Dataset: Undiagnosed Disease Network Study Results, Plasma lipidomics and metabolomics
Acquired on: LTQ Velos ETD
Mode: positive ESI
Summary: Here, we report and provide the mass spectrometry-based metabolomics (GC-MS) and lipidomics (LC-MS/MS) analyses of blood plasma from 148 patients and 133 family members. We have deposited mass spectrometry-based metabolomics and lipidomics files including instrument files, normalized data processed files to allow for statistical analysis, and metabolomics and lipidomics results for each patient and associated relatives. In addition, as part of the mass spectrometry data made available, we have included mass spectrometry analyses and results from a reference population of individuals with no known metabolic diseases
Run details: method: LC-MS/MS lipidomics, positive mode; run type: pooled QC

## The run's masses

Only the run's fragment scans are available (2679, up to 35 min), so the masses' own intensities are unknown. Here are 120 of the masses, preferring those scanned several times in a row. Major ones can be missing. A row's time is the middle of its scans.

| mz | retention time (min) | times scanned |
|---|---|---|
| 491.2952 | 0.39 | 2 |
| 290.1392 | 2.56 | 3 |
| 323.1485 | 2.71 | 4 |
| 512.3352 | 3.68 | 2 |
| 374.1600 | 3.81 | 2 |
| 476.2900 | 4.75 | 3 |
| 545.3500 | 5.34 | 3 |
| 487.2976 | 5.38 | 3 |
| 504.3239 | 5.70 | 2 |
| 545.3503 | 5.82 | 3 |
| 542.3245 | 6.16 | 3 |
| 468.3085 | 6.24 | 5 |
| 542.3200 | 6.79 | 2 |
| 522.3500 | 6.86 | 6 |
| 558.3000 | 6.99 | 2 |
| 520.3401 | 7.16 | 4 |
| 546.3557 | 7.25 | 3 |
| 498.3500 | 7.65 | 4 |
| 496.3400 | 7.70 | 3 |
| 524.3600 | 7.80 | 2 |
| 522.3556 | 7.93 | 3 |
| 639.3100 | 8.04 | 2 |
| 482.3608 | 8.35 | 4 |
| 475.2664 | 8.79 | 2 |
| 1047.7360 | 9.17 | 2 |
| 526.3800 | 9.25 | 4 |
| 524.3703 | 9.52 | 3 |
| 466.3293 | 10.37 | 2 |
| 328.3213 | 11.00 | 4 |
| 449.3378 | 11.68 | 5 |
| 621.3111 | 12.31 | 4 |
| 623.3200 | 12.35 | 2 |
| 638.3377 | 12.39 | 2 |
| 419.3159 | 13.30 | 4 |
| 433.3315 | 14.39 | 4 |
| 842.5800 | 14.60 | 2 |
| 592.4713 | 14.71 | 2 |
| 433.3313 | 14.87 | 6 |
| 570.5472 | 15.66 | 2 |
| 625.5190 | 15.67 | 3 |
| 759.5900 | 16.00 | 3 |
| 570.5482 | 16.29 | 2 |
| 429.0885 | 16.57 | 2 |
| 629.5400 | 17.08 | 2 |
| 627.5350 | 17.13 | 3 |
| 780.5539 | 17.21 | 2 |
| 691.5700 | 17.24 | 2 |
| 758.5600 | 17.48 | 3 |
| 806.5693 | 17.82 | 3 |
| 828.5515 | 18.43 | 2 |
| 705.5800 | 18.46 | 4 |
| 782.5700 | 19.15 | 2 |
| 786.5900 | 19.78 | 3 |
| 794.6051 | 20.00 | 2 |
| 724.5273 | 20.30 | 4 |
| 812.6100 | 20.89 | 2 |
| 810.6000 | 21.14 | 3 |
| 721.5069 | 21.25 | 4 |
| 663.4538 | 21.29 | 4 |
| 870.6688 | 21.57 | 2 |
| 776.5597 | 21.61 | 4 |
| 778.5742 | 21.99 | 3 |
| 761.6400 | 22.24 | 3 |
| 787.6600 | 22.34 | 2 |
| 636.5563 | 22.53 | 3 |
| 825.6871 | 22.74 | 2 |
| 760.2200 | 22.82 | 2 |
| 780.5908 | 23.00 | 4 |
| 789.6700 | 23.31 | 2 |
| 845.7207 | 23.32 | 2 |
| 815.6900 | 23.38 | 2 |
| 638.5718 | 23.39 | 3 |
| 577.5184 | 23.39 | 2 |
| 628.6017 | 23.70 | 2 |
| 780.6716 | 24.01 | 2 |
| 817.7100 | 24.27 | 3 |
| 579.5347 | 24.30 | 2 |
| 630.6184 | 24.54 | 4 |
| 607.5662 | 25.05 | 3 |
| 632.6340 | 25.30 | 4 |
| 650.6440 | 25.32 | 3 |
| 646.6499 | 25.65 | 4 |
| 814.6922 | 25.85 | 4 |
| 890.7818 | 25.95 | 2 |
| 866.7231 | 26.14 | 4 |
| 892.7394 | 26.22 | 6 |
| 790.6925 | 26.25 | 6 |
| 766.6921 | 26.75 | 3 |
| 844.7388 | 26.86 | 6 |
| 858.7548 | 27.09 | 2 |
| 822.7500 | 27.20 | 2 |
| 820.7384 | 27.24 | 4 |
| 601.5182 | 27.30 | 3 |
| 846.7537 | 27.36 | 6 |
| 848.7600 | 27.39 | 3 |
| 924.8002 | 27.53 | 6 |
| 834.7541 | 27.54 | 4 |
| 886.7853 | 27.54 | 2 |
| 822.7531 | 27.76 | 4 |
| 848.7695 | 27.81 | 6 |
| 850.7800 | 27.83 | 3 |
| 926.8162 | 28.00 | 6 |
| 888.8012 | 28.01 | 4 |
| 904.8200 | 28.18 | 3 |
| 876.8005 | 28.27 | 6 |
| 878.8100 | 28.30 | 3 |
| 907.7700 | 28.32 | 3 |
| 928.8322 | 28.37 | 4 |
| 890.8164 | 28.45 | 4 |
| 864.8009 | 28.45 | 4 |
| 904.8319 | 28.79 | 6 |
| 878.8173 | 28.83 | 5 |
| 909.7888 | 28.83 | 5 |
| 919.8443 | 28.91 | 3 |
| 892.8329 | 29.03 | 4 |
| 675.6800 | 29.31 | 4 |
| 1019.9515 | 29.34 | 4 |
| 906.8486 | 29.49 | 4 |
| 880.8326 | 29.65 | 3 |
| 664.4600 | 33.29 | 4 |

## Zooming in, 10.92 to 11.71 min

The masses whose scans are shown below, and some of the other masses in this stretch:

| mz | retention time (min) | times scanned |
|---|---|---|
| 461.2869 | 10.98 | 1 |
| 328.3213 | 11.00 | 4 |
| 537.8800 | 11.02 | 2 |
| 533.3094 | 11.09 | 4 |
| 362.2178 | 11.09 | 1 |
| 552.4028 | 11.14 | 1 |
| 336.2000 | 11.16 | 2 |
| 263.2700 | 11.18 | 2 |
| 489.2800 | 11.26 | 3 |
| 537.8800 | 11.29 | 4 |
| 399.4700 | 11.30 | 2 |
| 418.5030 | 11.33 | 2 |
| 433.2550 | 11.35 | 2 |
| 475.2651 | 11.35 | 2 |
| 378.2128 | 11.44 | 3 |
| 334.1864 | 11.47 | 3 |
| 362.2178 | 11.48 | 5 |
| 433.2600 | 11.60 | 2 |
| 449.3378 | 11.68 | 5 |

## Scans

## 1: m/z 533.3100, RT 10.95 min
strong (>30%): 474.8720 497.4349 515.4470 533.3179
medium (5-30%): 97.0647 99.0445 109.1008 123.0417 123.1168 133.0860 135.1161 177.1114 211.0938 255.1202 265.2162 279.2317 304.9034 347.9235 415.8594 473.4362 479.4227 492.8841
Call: Fragments with one fitting formula: 133.0860 C6H13O3+, 123.1168 C9H15+, 109.1008 C8H13+, 99.0445 C5H7O2+, 97.0647 C6H9O+.

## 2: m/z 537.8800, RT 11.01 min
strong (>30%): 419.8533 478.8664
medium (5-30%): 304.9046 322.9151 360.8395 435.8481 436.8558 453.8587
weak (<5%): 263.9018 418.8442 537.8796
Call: Reads as inorganic or metal-containing ion. Estimated probability 0.80.

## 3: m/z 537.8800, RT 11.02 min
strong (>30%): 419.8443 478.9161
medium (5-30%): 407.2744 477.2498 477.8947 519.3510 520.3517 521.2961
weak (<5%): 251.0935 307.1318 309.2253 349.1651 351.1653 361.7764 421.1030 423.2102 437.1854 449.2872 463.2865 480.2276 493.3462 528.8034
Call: Reads as inorganic or metal-containing ion. This scan alone may not settle the call. Estimated probability 0.78.

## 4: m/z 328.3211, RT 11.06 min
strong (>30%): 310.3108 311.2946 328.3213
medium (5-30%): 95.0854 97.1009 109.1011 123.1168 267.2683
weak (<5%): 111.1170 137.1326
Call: Precursor loses NH3 to 311.2946, H2O to 310.3108. Fragments: 311.2946 C20H39O2+, 310.3108 C20H40NO+, 95.0854 C7H11+. [M+H]+ of C20H41NO2; probably NAE 18:0, CCCCCCCCCCCCCCCCCC(=O)NCCO or a near isomer. Estimated probability 0.70. Class: Organonitrogen compounds.

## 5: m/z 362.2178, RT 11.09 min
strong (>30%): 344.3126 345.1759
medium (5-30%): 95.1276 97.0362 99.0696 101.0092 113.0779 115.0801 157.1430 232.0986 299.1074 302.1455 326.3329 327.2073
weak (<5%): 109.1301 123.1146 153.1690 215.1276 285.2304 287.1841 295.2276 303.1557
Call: The ion is C17H32NO7+. This scan alone may not settle the call.

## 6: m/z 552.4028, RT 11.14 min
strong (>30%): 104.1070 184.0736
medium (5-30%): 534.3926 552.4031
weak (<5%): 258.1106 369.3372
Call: lysophosphatidylcholine; LPC 20:0; C28H58NO7P; [M+H]+.

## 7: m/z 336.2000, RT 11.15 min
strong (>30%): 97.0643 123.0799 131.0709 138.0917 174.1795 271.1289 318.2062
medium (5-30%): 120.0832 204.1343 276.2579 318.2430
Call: Fragments with one fitting formula: 138.0917 C8H12NO+, 131.0709 C6H11O3+.

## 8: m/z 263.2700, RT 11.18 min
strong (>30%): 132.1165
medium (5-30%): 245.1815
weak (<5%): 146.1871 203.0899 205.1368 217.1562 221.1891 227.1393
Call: Ion formula probably C14H35N2O2+. This scan alone may not settle the call. Much of the strong signal is not assigned to this ion.

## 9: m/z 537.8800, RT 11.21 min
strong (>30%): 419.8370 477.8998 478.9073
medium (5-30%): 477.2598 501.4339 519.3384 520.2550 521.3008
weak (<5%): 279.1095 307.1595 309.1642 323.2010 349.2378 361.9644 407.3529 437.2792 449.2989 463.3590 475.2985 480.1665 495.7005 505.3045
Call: Reads as inorganic or metal-containing ion. This scan alone may not settle the call. Estimated probability 0.78.

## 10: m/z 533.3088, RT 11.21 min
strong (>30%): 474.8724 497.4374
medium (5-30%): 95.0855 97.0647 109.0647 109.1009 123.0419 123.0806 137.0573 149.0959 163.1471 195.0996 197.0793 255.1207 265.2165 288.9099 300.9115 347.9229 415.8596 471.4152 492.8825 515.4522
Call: Fragments with one fitting formula: 123.0806 C8H11O+, 109.1009 C8H13+, 109.0647 C7H9O+, 97.0647 C6H9O+, 95.0855 C7H11+.

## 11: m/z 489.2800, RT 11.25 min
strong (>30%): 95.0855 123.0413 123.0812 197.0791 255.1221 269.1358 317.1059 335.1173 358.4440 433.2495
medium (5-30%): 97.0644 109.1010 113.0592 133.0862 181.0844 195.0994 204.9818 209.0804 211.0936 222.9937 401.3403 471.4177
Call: Fragments with one fitting formula: 133.0862 C6H13O3+, 123.0812 C8H11O+, 109.1010 C8H13+, 95.0855 C7H11+.

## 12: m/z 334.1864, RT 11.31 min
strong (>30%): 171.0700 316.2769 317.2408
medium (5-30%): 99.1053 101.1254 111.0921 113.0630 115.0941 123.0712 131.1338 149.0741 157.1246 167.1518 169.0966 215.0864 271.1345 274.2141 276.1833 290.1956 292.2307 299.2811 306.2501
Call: The ion is C15H28NO7+. This scan alone may not settle the call.

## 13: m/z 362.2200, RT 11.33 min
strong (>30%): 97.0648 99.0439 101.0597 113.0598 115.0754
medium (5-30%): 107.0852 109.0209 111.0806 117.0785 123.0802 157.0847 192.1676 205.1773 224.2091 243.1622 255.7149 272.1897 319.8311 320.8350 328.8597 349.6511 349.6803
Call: Fragments with one fitting formula: 115.0754 C6H11O2+, 113.0598 C6H9O2+, 111.0806 C7H11O+, 101.0597 C5H9O2+, 97.0648 C6H9O+.

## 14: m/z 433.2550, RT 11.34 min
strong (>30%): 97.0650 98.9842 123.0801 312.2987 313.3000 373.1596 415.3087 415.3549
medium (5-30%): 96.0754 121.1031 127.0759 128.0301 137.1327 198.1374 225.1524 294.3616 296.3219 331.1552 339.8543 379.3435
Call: Fragments with one fitting formula: 137.1327 C10H17+, 127.0759 C7H11O2+, 97.0650 C6H9O+.

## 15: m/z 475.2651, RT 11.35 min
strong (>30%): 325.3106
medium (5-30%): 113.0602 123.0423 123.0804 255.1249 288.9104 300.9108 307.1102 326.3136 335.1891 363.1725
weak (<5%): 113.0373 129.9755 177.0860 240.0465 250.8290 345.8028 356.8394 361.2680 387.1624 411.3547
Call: Fragments with one fitting formula: 123.0804 C8H11O+, 113.0602 C6H9O2+.

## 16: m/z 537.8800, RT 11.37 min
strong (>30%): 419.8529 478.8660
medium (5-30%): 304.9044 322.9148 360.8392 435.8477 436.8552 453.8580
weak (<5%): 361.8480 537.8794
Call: Reads as inorganic or metal-containing ion. Estimated probability 0.80.

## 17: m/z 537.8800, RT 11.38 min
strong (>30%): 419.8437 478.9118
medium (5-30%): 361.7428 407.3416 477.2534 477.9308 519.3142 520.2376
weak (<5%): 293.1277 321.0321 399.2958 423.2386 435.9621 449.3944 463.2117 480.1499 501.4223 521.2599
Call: Reads as inorganic or metal-containing ion. This scan alone may not settle the call. Estimated probability 0.78.

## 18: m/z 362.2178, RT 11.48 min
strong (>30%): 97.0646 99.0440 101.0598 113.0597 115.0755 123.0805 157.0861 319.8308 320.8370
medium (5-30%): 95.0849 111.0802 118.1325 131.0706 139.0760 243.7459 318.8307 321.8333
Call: Fragments: 113.0597 C6H9O2+, 101.0598 C5H9O2+, 99.0440 C5H7O2+, 97.0646 C6H9O+. C17H32NO7+; most likely C17H28O7 as [M+NH4]+. No structure assigned. Estimated probability 0.77.

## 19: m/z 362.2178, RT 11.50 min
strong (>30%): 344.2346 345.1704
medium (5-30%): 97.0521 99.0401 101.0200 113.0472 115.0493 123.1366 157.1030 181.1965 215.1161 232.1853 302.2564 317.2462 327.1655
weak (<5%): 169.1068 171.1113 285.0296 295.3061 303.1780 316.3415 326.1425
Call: The ion is C17H32NO7+. This scan alone may not settle the call.

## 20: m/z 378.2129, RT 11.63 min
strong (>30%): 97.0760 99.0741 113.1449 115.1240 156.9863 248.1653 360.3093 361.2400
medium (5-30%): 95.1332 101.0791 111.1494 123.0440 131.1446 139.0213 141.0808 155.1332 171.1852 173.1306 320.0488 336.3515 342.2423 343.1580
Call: Fragments with one fitting formula: 171.1852 C10H23N2+, 123.0440 C7H7O2+, 97.0760 C5H9N2+.

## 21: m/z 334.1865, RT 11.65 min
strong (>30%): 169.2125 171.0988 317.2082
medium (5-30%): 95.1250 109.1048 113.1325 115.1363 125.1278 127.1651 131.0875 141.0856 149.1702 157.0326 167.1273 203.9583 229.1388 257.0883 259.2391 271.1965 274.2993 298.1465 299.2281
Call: Ion formula probably C15H28NO7+. This scan alone may not settle the call.

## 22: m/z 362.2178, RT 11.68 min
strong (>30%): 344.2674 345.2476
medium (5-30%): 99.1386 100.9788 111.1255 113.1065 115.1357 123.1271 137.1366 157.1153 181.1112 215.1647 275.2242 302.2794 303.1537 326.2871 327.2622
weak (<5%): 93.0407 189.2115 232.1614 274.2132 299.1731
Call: The ion is C17H32NO7+. This scan alone may not settle the call.

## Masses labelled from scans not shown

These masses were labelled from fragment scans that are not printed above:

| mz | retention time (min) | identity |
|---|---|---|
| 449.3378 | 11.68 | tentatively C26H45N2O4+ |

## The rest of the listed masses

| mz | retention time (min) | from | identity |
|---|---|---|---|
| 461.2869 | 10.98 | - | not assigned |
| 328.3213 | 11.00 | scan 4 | likely NAE 18:0 or an isomer, C20H41NO2 [M+H]+ |
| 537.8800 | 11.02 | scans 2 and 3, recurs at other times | probably an inorganic or metal-containing ion (perhaps background, or a peak's tail) |
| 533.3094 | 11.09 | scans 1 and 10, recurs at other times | not assigned (perhaps background, or a peak's tail) |
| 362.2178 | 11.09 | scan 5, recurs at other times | probably C17H32NO7+ (perhaps background, or a peak's tail) |
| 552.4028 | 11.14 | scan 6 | LPC 20:0, C28H58NO7P [M+H]+ |
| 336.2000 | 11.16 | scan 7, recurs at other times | not assigned (perhaps background, or a peak's tail) |
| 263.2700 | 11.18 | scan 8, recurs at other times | tentatively C14H35N2O2+ (the spectrum may be mixed) (perhaps background, or a peak's tail) |
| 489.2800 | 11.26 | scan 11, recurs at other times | not assigned (perhaps background, or a peak's tail) |
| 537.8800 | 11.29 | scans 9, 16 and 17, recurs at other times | probably an inorganic or metal-containing ion (perhaps background, or a peak's tail) |
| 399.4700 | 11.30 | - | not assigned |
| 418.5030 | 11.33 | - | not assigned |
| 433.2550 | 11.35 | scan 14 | not assigned |
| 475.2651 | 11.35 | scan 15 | not assigned |
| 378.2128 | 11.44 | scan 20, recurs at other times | not assigned (perhaps background, or a peak's tail) |
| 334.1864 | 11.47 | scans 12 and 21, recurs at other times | probably C15H28NO7+ (perhaps background, or a peak's tail) |
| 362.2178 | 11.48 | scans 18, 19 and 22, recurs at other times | probably C17H28O7 [M+NH4]+ (perhaps background, or a peak's tail) |
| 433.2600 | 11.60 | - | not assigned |